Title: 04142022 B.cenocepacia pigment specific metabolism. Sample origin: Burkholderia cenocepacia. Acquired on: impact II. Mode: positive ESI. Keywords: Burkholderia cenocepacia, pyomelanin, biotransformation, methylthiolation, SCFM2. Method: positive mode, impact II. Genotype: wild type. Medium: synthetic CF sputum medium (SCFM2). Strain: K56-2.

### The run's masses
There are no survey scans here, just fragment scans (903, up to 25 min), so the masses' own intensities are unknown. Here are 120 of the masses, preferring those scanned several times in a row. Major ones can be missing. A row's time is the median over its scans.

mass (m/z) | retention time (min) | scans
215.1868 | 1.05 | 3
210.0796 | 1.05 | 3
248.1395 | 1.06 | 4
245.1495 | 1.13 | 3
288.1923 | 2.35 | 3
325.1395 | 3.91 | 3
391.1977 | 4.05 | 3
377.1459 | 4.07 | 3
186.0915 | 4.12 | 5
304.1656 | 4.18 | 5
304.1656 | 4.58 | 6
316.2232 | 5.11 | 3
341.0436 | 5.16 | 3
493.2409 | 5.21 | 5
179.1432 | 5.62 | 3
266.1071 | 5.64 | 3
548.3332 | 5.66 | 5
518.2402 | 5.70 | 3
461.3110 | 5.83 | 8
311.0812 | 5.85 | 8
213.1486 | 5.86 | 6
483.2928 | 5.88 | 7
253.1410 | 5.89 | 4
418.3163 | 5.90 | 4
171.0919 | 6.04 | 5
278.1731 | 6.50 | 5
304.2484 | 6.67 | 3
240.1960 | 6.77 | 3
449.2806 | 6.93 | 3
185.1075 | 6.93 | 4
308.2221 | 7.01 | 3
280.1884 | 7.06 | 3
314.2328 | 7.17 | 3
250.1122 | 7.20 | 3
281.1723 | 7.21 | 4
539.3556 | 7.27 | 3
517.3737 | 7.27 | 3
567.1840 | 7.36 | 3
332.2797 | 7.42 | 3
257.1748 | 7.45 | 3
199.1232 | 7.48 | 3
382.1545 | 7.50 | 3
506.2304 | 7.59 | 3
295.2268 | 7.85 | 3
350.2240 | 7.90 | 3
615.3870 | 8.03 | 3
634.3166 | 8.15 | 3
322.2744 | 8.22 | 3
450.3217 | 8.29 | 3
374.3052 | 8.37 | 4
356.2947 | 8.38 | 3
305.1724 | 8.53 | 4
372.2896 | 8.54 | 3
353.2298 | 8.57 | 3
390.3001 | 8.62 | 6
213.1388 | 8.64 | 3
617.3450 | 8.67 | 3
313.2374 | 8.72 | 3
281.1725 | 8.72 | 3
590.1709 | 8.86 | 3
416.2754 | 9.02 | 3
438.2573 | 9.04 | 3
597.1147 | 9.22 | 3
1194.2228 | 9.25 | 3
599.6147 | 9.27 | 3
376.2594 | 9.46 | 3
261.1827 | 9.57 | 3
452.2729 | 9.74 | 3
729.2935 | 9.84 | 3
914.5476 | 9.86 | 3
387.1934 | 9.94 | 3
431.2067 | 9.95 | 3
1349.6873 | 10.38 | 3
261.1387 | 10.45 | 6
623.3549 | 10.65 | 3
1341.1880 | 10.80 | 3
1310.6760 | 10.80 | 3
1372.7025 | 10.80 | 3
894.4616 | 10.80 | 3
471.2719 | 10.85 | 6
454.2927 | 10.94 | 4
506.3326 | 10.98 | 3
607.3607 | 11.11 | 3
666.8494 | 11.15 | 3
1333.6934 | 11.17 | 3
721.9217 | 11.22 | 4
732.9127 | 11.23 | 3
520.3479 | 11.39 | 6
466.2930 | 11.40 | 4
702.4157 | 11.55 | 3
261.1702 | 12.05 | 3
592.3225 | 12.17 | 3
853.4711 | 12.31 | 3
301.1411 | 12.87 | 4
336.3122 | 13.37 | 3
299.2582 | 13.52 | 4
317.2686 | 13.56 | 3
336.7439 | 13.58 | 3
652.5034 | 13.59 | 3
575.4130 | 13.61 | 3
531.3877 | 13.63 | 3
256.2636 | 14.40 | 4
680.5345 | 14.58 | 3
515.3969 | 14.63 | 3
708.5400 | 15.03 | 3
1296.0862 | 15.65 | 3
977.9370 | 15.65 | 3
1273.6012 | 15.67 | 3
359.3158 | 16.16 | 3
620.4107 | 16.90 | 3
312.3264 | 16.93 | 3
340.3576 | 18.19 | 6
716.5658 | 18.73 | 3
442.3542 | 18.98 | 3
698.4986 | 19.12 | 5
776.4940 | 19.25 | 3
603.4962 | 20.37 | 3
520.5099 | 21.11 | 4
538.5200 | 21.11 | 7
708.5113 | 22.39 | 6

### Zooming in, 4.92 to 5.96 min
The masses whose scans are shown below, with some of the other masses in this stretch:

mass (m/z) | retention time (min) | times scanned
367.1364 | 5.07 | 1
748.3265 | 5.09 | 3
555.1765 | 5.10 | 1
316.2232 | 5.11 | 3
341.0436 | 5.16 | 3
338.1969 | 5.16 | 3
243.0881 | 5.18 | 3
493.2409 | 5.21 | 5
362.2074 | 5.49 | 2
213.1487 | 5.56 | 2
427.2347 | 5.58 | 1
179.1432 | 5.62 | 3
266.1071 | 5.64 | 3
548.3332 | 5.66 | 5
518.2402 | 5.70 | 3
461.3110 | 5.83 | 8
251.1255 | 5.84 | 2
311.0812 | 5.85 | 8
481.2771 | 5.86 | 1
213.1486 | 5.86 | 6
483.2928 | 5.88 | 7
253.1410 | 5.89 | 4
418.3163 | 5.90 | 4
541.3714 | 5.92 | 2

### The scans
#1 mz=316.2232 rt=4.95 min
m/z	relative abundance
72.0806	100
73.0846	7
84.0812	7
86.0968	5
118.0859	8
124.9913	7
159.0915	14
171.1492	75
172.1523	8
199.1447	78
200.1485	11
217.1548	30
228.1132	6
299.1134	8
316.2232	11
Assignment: Tentatively CC(C)C(N)C(=O)NC(C(=O)NC(C(=O)O)C(C)C)C(C)C or a related isomer (C15H29N3O4, [M+H]+). Confidence 0.70.
Assigned peaks:
  72.0806 C4H10N+
  84.0812 C5H10N+
  86.0968 C5H12N+
  118.0859 C5H12NO2+ (loss of C10H18N2O2)
  159.0915 C10H11N2+
  171.1492 C9H19N2O+ (loss of C6H11NO3)
  199.1447 C10H19N2O2+ (loss of C5H11NO2)
  217.1548 C10H21N2O3+ (loss of C5H9NO)
  316.2232 C15H30N3O4+ precursor

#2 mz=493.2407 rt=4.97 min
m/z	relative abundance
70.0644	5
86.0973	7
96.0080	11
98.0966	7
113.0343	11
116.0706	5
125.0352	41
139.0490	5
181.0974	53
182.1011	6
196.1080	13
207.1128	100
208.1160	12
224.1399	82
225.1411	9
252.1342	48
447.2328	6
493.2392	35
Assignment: Tentative composition C22H33N6O7+. Confidence 0.54.
Assigned peaks:
  70.0644 C4H8N+
  86.0973 C5H12N+
  96.0080 C4H2NO2+
  98.0966 C6H12N+
  113.0343 C4H5N2O2+
  116.0706 C5H10NO2+
  125.0352 C5H5N2O2+
  181.0974 C9H13N2O2+
  196.1080 C9H14N3O2+
  207.1128 C11H15N2O2+
  224.1399 C11H18N3O2+
  252.1342 C12H18N3O3+
  493.2392 C22H33N6O7+ precursor

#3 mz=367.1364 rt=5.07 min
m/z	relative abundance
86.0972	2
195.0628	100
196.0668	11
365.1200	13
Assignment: Tentative composition C16H24NaO8+. Another ion of the same compound would help confirm this. Confidence 0.51.
Assigned peaks:
  195.0628 C8H12NaO4+ (loss of C8H12O4)

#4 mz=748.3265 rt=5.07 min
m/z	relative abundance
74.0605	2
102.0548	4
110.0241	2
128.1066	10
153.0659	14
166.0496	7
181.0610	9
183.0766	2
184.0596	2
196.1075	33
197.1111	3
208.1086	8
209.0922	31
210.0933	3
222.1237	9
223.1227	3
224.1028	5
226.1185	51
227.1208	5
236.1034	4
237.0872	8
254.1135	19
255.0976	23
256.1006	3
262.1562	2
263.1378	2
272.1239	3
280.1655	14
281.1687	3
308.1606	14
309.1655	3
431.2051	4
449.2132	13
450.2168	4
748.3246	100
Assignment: Formula C38H43F2N7O7 ([M+H]+), rings plus double bonds: 20. No structure assigned.
Assigned peaks:
  74.0605 C3H8NO+
  102.0548 C4H8NO2+
  128.1066 C7H14NO+
  153.0659 C7H9N2O2+
  166.0496 C8H8NO3+
  181.0610 C8H9N2O3+
  196.1075 C9H14N3O2+
  209.0922 C10H13N2O3+
  222.1237 C11H16N3O2+
  223.1227 C15H15N2+
  224.1028 C10H14N3O3+
  226.1185 C10H16N3O3+
  237.0872 C11H13N2O4+
  254.1135 C11H16N3O4+
  280.1655 C14H22N3O3+
  308.1606 C15H22N3O4+
  748.3246 C38H44F2N7O7+ precursor

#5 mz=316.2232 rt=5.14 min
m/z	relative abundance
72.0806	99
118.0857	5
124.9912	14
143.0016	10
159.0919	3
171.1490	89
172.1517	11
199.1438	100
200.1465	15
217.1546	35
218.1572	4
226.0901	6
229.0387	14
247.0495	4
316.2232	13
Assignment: Tentatively CC(C)C(N)C(=O)NC(C(=O)NC(C(=O)O)C(C)C)C(C)C or a related isomer (C15H29N3O4, [M+H]+). Confidence 0.68.
Assigned peaks:
  72.0806 C4H10N+
  118.0857 C5H12NO2+ (loss of C10H18N2O2)
  171.1490 C9H19N2O+ (loss of C6H11NO3)
  199.1438 C10H19N2O2+ (loss of C5H11NO2)
  217.1546 C10H21N2O3+ (loss of C5H9NO)
  316.2232 C15H30N3O4+ precursor

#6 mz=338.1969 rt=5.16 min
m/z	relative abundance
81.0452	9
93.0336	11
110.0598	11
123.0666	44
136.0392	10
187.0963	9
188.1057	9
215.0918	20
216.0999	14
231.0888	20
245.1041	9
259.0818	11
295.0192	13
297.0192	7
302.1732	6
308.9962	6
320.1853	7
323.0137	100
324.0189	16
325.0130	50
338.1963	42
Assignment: By mass alone: 123.0666 C5H7N4+, 110.0598 C6H8NO+, 93.0336 C6H5O+, 81.0452 C4H5N2+.

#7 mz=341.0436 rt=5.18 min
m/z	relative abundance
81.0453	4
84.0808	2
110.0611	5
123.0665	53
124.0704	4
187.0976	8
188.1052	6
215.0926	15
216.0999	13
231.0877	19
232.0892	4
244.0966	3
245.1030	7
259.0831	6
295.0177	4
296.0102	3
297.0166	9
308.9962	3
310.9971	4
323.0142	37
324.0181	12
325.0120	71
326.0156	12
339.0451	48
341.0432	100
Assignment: By mass alone: 123.0665 C5H7N4+, 81.0453 C4H5N2+.

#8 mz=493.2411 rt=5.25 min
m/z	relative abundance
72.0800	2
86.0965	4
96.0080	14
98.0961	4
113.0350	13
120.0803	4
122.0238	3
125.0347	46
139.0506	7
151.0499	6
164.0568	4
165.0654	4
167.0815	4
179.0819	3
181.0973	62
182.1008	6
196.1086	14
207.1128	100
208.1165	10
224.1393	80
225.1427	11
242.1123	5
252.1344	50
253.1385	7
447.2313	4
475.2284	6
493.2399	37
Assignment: Tentative composition C22H33N6O7+. Confidence 0.54.
Assigned peaks:
  86.0965 C5H12N+
  96.0080 C4H2NO2+
  98.0961 C6H12N+
  113.0350 C4H5N2O2+
  125.0347 C5H5N2O2+
  139.0506 C6H7N2O2+
  151.0499 C7H7N2O2+
  164.0568 C6H6N5O+
  167.0815 C8H11N2O2+
  181.0973 C9H13N2O2+
  196.1086 C9H14N3O2+
  207.1128 C11H15N2O2+
  224.1393 C11H18N3O2+
  252.1344 C12H18N3O3+
  493.2399 C22H33N6O7+ precursor

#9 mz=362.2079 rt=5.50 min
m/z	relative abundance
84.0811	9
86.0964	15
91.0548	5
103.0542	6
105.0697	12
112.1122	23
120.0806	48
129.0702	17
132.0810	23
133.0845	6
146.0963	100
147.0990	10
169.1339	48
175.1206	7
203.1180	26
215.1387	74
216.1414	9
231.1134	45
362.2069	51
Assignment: Tentative composition C19H28N3O4+. Confidence 0.67.
Assigned peaks:
  84.0811 C5H10N+
  86.0964 C5H12N+
  91.0548 C7H7+
  103.0542 C8H7+
  105.0697 C8H9+
  112.1122 C7H14N+
  120.0806 C8H10N+
  129.0702 C10H9+
  132.0810 C9H10N+
  146.0963 C10H12N+
  169.1339 C9H17N2O+ (loss of C10H11NO3)
  203.1180 C12H15N2O+ (loss of C7H13NO3)
  215.1387 C10H19N2O3+ (loss of C9H9NO)
  231.1134 C13H15N2O2+ (loss of C6H13NO2)
  362.2069 C19H28N3O4+ precursor

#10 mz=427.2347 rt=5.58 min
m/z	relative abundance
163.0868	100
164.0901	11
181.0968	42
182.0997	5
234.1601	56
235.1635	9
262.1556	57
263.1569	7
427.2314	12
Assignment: Candidate ion formulas, none certain: C23H31N4O4+, score 0.28.

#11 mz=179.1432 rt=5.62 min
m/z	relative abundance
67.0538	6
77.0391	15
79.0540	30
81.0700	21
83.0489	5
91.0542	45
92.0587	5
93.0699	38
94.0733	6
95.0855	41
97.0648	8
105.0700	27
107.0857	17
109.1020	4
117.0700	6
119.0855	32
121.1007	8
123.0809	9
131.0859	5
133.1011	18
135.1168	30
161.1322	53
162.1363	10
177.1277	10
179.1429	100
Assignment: The ion is C12H19O+. Confidence 1.00.
Assigned peaks:
  67.0538 C5H7+ (loss of C7H12O)
  77.0391 C6H5+ (loss of C6H14O)
  79.0540 C6H7+ (loss of C6H12O)
  81.0700 C6H9+ (loss of C6H10O)
  83.0489 C5H7O+ (loss of C7H12)
  91.0542 C7H7+ (loss of C5H12O)
  93.0699 C7H9+ (loss of C5H10O)
  95.0855 C7H11+ (loss of C5H8O)
  97.0648 C6H9O+ (loss of C6H10)
  105.0700 C8H9+ (loss of C4H10O)
  107.0857 C8H11+ (loss of C4H8O)
  109.1020 C8H13+ (loss of C4H6O)
  117.0700 C9H9+
  119.0855 C9H11+ (loss of C3H8O)
  121.1007 C9H13+ (loss of C3H6O)
  123.0809 C8H11O+ (loss of C4H8)
  131.0859 C10H11+
  133.1011 C10H13+ (loss of C2H6O)
  135.1168 C10H15+ (loss of C2H4O)
  161.1322 C12H17+ (loss of H2O)
  179.1429 C12H19O+ precursor

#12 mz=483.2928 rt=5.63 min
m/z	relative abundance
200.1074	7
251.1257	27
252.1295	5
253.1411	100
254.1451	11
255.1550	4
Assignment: The ion is C24H44NaO8+. Confidence 0.97.
Assigned peaks:
  251.1257 C12H20NaO4+
  253.1411 C12H22NaO4+

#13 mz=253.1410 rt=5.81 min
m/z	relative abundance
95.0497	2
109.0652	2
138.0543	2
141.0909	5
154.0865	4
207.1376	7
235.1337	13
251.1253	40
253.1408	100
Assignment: The ion is C12H22NaO4+. A better scan would help confirm this.

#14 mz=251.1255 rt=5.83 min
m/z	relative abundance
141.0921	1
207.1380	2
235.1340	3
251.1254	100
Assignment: Tentative composition C12H20NaO4+. Another ion of the same compound would help confirm this.

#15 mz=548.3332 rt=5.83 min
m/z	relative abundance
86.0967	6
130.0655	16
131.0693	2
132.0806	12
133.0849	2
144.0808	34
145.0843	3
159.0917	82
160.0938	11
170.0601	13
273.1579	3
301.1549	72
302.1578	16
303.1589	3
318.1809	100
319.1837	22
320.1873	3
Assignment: By mass alone: 159.0917 C10H11N2+, 144.0808 C10H10N+, 132.0806 C9H10N+, 130.0655 C9H8N+, 86.0967 C5H12N+.

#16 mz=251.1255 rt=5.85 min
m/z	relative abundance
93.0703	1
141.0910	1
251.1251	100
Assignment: Tentative composition C12H20NaO4+. Another ion of the same compound would help confirm this. Confidence 0.87.
Assigned peaks:
  93.0703 C7H9+ (loss of C5H11NaO4)
  141.0910 C8H13O2+ (loss of C4H7NaO2)
  251.1251 C12H20NaO4+ precursor

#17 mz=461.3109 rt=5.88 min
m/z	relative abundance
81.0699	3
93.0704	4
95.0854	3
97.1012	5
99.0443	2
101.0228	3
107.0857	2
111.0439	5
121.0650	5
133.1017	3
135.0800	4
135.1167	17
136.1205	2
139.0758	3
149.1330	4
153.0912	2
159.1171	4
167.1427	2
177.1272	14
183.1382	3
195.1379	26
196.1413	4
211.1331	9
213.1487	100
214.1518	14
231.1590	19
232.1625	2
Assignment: The ion is C24H45O8+. Confidence 1.00.
Assigned peaks:
  93.0704 C7H9+
  97.1012 C7H13+
  111.0439 C6H7O2+
  121.0650 C8H9O+
  135.1167 C10H15+
  159.1171 C12H15+
  177.1272 C12H17O+
  195.1379 C12H19O2+
  211.1331 C12H19O3+
  213.1487 C12H21O3+
  231.1590 C12H23O4+

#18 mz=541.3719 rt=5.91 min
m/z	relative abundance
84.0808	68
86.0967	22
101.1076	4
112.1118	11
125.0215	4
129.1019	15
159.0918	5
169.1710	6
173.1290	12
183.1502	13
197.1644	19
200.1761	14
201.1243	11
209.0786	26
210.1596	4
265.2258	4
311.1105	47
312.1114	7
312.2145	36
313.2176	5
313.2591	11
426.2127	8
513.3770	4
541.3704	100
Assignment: By mass alone: 173.1290 C8H17N2O2+, 159.0918 C10H11N2+, 129.1019 C6H13N2O+, 112.1118 C7H14N+, 101.1076 C5H13N2+, 86.0967 C5H12N+, 84.0808 C5H10N+.

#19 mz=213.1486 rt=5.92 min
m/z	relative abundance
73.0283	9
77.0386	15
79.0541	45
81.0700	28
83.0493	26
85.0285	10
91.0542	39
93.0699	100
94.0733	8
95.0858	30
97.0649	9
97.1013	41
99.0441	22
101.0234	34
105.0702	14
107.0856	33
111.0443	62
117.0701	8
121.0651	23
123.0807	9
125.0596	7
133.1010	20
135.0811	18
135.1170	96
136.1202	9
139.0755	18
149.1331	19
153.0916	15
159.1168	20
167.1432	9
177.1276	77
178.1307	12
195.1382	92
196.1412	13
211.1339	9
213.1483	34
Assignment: The ion is C12H21O3+. Confidence 1.00.
Assigned peaks:
  73.0283 C3H5O2+ (loss of C9H16O)
  77.0386 C6H5+
  79.0541 C6H7+ (loss of C6H14O3)
  81.0700 C6H9+ (loss of C6H12O3)
  83.0493 C5H7O+ (loss of C7H14O2)
  85.0285 C4H5O2+ (loss of C8H16O)
  91.0542 C7H7+
  93.0699 C7H9+ (loss of C5H12O3)
  95.0858 C7H11+ (loss of C5H10O3)
  97.0649 C6H9O+ (loss of C6H12O2)
  97.1013 C7H13+ (loss of C5H8O3)
  99.0441 C5H7O2+ (loss of C7H14O)
  101.0234 C4H5O3+ (loss of C8H16)
  105.0702 C8H9+
  107.0856 C8H11+ (loss of C4H10O3)
  111.0443 C6H7O2+ (loss of C6H14O)
  117.0701 C9H9+
  123.0807 C8H11O+ (loss of C4H10O2)
  125.0596 C7H9O2+ (loss of C5H12O)
  133.1010 C10H13+
  135.0811 C9H11O+
  135.1170 C10H15+ (loss of C2H6O3)
  139.0755 C8H11O2+ (loss of C4H10O)
  149.1331 C11H17+ (loss of CH2O2 + H2O)
  153.0916 C9H13O2+ (loss of C3H8O)
  159.1168 C12H15+ (loss of 3 H2O)
  167.1432 C11H19O+ (loss of CH2O2)
  177.1276 C12H17O+ (loss of 2 H2O)
  195.1382 C12H19O2+ (loss of H2O)
  213.1483 C12H21O3+ precursor

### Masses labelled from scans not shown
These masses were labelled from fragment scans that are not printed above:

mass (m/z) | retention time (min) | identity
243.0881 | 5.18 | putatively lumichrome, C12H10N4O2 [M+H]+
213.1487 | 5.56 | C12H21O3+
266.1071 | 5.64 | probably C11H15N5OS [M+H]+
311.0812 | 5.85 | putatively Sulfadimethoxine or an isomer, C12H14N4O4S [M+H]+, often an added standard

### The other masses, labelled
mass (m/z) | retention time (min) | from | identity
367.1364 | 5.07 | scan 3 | tentatively C16H24NaO8+
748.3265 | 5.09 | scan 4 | probably C38H43F2N7O7 [M+H]+
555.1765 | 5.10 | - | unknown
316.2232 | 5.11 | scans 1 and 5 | tentatively CC(C)C(N)C(=O)NC(C(=O)NC(C(=O)O)C(C)C)C(C)C or an isomer, C15H29N3O4 [M+H]+
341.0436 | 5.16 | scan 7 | unknown
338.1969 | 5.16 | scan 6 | unknown
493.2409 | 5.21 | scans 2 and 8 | tentatively C22H33N6O7+
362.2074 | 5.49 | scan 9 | tentatively C19H28N3O4+
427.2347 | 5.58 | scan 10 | unknown
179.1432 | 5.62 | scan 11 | C12H19O+
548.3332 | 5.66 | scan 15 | unknown
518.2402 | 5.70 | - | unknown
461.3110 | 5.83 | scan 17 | C24H45O8+
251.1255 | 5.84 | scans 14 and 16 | tentatively C12H20NaO4+
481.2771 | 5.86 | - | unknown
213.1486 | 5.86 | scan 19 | C12H21O3+
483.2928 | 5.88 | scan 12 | C24H44NaO8+
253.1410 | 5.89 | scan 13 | probably C12H22NaO4+
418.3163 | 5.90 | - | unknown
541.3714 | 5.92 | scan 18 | unknown